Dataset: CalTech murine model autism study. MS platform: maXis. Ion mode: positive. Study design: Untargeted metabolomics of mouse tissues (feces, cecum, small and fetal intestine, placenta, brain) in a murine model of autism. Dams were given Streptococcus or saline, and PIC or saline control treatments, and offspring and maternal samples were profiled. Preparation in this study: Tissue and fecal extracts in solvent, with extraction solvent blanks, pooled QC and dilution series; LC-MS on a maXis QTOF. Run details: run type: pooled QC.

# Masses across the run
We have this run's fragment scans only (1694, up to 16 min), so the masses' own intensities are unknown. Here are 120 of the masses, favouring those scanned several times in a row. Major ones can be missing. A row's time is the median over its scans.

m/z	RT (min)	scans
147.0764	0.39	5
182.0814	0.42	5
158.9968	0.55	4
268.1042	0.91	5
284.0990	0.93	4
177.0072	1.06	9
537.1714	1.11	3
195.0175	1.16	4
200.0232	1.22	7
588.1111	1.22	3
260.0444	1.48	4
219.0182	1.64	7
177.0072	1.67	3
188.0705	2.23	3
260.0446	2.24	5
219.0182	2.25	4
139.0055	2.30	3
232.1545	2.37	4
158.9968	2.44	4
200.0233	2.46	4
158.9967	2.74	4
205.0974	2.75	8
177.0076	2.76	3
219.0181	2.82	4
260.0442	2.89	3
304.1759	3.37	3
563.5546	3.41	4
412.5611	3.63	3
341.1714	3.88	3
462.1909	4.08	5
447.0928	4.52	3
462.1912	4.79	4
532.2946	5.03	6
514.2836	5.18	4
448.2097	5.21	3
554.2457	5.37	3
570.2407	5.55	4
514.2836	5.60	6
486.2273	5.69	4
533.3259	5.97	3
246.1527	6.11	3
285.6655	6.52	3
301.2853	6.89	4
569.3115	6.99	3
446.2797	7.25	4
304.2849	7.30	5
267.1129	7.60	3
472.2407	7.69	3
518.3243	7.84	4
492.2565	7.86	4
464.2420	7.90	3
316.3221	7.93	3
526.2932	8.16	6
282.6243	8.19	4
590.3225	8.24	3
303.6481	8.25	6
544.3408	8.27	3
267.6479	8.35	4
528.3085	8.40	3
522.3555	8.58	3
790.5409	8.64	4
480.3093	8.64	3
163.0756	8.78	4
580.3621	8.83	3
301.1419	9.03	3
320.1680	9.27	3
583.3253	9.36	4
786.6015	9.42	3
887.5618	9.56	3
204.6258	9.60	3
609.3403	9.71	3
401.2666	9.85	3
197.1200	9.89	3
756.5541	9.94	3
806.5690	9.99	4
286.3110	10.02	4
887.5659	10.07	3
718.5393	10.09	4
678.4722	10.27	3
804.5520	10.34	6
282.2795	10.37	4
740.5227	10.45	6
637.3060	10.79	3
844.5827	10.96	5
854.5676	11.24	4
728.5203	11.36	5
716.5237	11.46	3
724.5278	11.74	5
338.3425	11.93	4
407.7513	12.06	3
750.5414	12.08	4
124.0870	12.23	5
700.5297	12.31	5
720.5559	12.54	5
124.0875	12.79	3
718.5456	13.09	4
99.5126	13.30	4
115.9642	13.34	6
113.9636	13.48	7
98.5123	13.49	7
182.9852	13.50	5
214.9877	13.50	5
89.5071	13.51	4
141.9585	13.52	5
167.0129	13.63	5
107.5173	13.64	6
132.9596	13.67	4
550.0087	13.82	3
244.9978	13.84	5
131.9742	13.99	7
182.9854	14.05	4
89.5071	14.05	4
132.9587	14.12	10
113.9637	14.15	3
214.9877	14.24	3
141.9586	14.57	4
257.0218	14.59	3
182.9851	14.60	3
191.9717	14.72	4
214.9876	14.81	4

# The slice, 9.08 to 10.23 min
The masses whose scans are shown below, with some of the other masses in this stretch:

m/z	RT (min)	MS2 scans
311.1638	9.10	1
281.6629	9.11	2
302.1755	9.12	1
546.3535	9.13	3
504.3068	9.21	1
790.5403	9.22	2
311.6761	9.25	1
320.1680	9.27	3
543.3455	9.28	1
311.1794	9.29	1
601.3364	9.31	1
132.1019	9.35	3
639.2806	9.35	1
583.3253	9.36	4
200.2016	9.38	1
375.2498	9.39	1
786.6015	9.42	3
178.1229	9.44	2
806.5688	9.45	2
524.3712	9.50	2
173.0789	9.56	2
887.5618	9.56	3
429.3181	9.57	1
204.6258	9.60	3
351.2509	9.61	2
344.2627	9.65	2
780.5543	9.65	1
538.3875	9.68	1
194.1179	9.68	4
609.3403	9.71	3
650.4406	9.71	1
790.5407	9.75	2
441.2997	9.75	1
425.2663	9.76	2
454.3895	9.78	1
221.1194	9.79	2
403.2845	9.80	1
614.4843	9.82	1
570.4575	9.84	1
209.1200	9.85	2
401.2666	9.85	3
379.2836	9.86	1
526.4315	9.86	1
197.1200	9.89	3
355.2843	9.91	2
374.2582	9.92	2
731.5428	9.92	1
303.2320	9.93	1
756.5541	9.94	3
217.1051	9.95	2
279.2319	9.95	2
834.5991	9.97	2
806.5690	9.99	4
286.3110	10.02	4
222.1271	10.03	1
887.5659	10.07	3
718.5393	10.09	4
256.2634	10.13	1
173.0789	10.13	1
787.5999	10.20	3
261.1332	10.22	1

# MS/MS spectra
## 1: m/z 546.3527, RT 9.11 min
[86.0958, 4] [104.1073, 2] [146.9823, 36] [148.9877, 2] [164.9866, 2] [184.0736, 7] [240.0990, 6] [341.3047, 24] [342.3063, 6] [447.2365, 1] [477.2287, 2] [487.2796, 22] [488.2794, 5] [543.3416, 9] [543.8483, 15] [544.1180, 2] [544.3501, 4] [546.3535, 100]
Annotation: Probably LPC 18:0, C26H54NO7P, as [M+Na]+. (p = 0.74).
Fragment ions:
- 86.0958: C5H12N+
- 104.1073: C5H14NO+
- 146.9823: C2H5NaO4P+
- 341.3047: C21H41O3+
- 487.2796: C23H45NaO7P+
- 546.3535: precursor

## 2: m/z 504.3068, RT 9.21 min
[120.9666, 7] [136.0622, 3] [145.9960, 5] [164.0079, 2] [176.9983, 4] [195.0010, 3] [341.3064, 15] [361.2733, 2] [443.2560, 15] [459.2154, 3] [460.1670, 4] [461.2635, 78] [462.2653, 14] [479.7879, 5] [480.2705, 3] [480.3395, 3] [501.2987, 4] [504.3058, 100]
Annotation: Tentatively the lipid LPE 18:0 (C23H48NO7P, [M+Na]+). A better scan would help confirm this. (p = 0.69).
Fragment ions:
- 341.3064: C21H41O3+
- 461.2635: C21H43NaO7P+
- 504.3058: precursor

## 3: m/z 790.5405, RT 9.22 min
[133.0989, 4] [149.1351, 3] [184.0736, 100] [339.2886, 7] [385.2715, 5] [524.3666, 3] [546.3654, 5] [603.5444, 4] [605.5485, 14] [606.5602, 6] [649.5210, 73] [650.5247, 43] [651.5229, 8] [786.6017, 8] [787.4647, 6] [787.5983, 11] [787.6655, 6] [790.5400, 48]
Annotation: The ion is C45H77NO8P+. (p = 1.00). Class: Glycerophospholipids.
Fragment ions:
- 184.0736: C5H15NO4P+
- 339.2886: C21H39O3+
- 605.5485: C39H73O4+
- 606.5602: C42H72NO+
- 649.5210: C43H69O4+
- 650.5247: C39H73NO4P+
- 790.5400: precursor

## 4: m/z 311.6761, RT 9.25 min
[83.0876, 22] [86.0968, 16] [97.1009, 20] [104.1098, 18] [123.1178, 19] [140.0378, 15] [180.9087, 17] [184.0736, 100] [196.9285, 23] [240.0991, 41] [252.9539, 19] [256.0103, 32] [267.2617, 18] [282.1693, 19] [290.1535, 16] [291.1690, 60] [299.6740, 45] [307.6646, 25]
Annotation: Unassigned.

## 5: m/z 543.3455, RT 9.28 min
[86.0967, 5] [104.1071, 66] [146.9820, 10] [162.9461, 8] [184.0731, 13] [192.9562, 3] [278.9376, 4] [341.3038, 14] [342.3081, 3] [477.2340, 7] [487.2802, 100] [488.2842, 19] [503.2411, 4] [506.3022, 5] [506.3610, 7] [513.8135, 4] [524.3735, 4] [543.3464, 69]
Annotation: Precursor loses C4H8 to 487.2802.

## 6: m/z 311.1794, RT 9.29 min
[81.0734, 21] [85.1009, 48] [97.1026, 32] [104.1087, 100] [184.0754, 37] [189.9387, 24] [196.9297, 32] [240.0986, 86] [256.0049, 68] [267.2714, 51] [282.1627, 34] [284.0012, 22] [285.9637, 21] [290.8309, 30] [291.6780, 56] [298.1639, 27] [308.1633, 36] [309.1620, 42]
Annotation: Not annotated.

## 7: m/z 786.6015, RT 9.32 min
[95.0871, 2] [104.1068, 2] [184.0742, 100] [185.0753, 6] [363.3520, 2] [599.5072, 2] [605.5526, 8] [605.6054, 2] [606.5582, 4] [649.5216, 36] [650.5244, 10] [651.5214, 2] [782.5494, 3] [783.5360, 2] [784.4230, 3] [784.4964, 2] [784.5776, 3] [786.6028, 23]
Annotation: Level 3: PC 36:2 | C44H84NO8P | [M+H]+.
Fragment ions:
- 184.0742: C5H15NO4P+
- 649.5216: C43H69O4+
- 786.6028: precursor

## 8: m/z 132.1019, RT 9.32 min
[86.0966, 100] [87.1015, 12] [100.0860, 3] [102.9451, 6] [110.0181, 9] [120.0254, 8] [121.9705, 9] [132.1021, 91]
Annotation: Ion C6H14NO2+, likely [M+H]+ of C6H13NO2; structure open. (p = 0.92). Class: Carboxylic acids and derivatives. A better scan would help confirm this.
Ranked candidates for C6H13NO2 [M+H]+:
- Leucine, CC(C)CC(N)C(=O)O (0.45)
- Isoleucine, CCC(C)C(N)C(=O)O (0.07)
- other (0.48)
Fragment ions:
- 86.0966: C5H12N+
- 132.1021: precursor

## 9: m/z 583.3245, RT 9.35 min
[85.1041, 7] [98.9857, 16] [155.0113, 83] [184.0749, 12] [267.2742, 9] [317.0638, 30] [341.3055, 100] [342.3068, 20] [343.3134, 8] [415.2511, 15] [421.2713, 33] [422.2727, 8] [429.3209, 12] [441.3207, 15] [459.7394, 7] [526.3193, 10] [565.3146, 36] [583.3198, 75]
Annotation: Probably LPI 18:0, C27H53O12P, as [M+H-H2O]+. A better scan would help confirm this. (p = 0.79).
Fragment ions:
- 341.3055: C21H41O3+
- 421.2713: C21H42O6P+
- 429.3209: C24H45O6+
- 441.3207: C25H45O6+
- 565.3146: C27H50O10P+
- 583.3198: precursor

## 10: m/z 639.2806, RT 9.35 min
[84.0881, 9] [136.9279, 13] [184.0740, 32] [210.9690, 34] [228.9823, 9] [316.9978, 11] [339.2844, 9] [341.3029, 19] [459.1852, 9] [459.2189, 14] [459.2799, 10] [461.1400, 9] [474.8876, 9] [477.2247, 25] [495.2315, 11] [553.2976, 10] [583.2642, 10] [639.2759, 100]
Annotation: Precursor loses C6H10O5 to 477.2247, C6H12O6 to 459.2189.

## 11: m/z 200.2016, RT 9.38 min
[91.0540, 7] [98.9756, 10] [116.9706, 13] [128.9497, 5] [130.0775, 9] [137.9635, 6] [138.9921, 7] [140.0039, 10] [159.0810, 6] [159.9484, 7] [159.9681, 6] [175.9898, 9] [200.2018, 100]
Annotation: Ion formula probably C12H26NO+. A better scan would help confirm this.

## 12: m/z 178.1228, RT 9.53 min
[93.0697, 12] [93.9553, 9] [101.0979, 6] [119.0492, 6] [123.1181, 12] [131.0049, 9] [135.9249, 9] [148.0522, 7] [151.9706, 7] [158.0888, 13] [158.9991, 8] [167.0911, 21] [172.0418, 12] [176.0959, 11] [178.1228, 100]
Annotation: Ion formula probably C11H16NO+.

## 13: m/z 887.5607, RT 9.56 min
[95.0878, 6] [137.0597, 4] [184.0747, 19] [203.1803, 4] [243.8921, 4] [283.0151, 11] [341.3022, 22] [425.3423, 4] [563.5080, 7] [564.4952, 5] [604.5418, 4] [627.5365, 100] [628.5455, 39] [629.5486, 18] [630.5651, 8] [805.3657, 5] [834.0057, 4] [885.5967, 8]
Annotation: Tentatively the lipid PI 38:4 (C47H83O13P, [M+H]+). (p = 0.58).
Fragment ions:
- 203.1803: C15H23+
- 283.0151: C15H8O4P+
- 425.3423: C29H45O2+
- 627.5365: C41H71O4+
- 628.5455: C41H72O4+•

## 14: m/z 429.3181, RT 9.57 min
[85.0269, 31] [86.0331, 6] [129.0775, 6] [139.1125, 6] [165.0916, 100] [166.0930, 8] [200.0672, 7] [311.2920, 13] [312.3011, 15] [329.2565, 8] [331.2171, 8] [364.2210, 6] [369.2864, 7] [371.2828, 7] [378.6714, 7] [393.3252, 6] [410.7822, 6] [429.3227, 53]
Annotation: No confident match or formula.

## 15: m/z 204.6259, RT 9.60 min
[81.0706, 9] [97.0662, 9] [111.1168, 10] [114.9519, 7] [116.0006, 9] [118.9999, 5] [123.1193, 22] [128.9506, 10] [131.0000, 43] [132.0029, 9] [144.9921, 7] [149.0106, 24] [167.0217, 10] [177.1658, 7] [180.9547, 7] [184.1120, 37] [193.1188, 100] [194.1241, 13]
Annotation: Not annotated.

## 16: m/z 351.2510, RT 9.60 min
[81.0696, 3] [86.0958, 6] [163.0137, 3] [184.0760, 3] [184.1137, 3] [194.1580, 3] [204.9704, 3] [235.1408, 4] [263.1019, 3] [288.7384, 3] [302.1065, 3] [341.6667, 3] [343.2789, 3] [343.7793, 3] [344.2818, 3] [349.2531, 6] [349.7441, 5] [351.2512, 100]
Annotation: Not annotated.

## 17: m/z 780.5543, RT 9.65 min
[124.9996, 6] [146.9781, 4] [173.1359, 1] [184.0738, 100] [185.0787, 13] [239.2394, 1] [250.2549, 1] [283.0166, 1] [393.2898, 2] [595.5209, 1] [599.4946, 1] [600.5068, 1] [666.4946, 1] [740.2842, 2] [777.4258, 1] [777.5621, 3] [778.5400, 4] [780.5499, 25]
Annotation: Probably PC 36:5, C44H78NO8P, as [M+H]+. A better scan would help confirm this. (p = 0.73).
Fragment ions:
- 124.9996: C2H6O4P+
- 184.0738: C5H15NO4P+
- 780.5499: precursor

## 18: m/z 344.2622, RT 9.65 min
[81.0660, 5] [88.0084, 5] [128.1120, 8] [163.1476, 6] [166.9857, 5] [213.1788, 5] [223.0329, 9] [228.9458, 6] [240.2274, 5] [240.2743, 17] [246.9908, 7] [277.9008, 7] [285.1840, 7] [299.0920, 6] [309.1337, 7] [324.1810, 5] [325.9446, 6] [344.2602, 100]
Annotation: Ion formula probably C19H38NO2S+. A better scan would help confirm this.

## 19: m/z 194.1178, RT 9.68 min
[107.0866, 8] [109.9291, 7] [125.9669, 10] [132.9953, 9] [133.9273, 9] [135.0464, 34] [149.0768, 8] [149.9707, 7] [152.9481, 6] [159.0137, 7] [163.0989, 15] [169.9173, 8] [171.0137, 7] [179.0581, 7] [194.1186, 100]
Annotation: Ion formula probably C11H16NO2+.

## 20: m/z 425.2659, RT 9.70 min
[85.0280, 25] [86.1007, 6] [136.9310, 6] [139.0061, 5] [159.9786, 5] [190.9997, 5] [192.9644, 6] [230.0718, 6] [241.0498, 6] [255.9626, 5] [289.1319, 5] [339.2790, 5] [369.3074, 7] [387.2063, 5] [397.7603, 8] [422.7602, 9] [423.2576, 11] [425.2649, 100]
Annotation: Ion formula probably C25H38NaO4+. Another ion of the same compound would help confirm this.

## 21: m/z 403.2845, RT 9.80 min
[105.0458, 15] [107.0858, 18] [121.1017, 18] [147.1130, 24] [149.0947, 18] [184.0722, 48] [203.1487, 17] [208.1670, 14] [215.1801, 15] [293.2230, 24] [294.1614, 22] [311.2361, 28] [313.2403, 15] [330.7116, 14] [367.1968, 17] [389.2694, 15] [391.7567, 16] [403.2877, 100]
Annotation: Not annotated.

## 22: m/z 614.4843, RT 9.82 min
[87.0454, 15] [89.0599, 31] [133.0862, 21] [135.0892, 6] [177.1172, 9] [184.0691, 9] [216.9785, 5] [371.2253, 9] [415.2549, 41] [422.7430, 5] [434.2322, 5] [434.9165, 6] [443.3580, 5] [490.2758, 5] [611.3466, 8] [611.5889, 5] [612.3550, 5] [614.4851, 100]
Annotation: Ion formula probably C31H68NO10+.

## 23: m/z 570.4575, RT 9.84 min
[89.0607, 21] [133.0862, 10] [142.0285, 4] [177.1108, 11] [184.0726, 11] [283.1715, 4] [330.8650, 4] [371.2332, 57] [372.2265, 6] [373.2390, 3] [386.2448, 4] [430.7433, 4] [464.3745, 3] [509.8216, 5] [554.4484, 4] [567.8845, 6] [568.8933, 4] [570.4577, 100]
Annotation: Ion formula probably C29H64NO9+.

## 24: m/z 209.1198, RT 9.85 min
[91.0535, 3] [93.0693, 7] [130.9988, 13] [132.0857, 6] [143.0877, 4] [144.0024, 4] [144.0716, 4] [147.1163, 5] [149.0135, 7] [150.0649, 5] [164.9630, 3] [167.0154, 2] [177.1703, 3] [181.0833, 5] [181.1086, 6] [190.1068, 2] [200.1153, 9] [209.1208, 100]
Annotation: No annotation.

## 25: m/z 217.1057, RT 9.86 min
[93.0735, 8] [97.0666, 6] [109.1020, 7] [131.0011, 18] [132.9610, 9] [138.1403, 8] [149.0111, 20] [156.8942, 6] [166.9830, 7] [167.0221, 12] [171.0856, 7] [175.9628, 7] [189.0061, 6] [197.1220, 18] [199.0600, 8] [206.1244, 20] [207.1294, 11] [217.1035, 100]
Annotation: Unknown.

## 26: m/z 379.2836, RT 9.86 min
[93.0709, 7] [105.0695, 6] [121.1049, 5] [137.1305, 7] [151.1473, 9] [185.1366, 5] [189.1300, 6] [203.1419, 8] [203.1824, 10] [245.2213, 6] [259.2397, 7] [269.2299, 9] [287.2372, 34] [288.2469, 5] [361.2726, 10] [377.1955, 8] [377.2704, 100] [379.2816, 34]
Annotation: The ion is C23H39O4+. A better scan would help confirm this.

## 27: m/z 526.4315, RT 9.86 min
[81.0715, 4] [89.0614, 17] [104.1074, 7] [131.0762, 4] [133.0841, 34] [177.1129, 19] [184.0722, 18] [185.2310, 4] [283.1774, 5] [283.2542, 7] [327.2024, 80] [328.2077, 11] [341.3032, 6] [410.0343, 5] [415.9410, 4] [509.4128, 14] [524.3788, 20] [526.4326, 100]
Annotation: Ion formula probably C27H60NO8+. (p = 0.56).
Fragment ions:
- 327.2024: C14H31O8+
- 526.4326: precursor

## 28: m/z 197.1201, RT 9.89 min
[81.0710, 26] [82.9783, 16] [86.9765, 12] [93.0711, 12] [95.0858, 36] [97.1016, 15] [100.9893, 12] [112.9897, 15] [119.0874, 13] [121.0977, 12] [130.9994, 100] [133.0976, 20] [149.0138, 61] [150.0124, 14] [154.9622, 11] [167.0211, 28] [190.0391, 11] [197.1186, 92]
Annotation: No annotation.

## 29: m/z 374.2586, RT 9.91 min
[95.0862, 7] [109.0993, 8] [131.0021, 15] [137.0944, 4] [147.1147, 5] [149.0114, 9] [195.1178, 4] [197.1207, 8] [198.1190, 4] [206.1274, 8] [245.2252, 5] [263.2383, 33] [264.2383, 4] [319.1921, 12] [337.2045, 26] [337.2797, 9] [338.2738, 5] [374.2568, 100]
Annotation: Unassigned.

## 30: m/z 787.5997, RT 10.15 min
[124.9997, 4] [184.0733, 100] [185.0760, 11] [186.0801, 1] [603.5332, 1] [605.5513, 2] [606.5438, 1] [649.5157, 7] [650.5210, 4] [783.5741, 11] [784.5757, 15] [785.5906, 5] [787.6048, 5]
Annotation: The ion is C44H85NO8P+. (p = 0.93) Class: Glycerophospholipids. What was isolated is the M+1 isotope of that ion.

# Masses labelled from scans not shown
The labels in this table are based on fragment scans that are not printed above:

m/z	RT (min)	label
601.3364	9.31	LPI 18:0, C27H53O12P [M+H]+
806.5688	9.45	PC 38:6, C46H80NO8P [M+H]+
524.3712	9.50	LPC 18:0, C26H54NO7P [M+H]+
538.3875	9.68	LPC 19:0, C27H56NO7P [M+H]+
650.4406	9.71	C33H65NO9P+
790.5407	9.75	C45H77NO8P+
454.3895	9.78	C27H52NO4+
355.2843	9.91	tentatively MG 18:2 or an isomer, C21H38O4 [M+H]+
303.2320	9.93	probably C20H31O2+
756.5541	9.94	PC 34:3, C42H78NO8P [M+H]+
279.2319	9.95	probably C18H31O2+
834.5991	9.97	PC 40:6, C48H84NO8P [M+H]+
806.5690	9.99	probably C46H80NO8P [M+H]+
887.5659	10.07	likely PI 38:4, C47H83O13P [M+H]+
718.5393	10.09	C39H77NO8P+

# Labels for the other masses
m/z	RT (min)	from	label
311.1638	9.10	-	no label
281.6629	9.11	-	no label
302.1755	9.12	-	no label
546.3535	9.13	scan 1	likely LPC 18:0, C26H54NO7P [M+Na]+
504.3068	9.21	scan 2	tentatively LPE 18:0, C23H48NO7P [M+Na]+
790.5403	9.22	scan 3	C45H77NO8P+
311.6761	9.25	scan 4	no label
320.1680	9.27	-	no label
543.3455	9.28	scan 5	no label
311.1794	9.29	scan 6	no label
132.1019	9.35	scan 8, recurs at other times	probably C6H13NO2 [M+H]+ (perhaps background, or a peak's tail)
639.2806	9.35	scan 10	no label
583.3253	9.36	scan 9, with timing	probably [M+H-H2O]+ of the molecule that gives 601.3364 (LPI 18:0)
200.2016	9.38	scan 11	tentatively C12H26NO+
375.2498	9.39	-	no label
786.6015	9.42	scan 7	PC 36:2, C44H84NO8P [M+H]+
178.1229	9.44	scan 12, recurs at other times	tentatively C11H16NO+ (perhaps background, or a peak's tail)
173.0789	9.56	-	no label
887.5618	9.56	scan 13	tentatively PI 38:4, C47H83O13P [M+H]+
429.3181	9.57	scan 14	no label
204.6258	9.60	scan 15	no label
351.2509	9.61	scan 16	no label
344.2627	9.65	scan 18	tentatively C19H38NO2S+
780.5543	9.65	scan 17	likely PC 36:5, C44H78NO8P [M+H]+
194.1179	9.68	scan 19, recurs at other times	tentatively C11H16NO2+ (perhaps background, or a peak's tail)
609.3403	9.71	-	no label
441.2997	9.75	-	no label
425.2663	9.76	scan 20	tentatively C25H38NaO4+
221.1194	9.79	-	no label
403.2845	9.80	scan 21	no label
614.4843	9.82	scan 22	tentatively C31H68NO10+
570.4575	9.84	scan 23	tentatively C29H64NO9+
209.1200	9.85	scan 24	no label
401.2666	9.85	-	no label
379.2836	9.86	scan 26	probably C23H39O4+
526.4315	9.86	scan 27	tentatively C27H60NO8+
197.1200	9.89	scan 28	no label
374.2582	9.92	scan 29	no label
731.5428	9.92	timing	probably [2M+Na]+ of the molecule that gives 355.2843 (tentatively MG 18:2 or an isomer)
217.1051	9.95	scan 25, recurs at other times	no label (perhaps background, or a peak's tail)
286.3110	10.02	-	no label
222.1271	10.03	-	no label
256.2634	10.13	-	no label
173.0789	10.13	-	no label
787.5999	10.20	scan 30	perhaps an isotope peak of C44H85NO8P+
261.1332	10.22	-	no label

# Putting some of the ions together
- At 9.31 min, 2 masses probably come from one molecule, LPI 18:0 (C27H53O12P): 601.3364 [M+H]+ and 583.3253 [M+H-H2O]+.
- At 9.91 min, 2 masses probably come from one molecule, tentatively MG 18:2 or an isomer (C21H38O4): 355.2843 [M+H]+ and 731.5428 [2M+Na]+.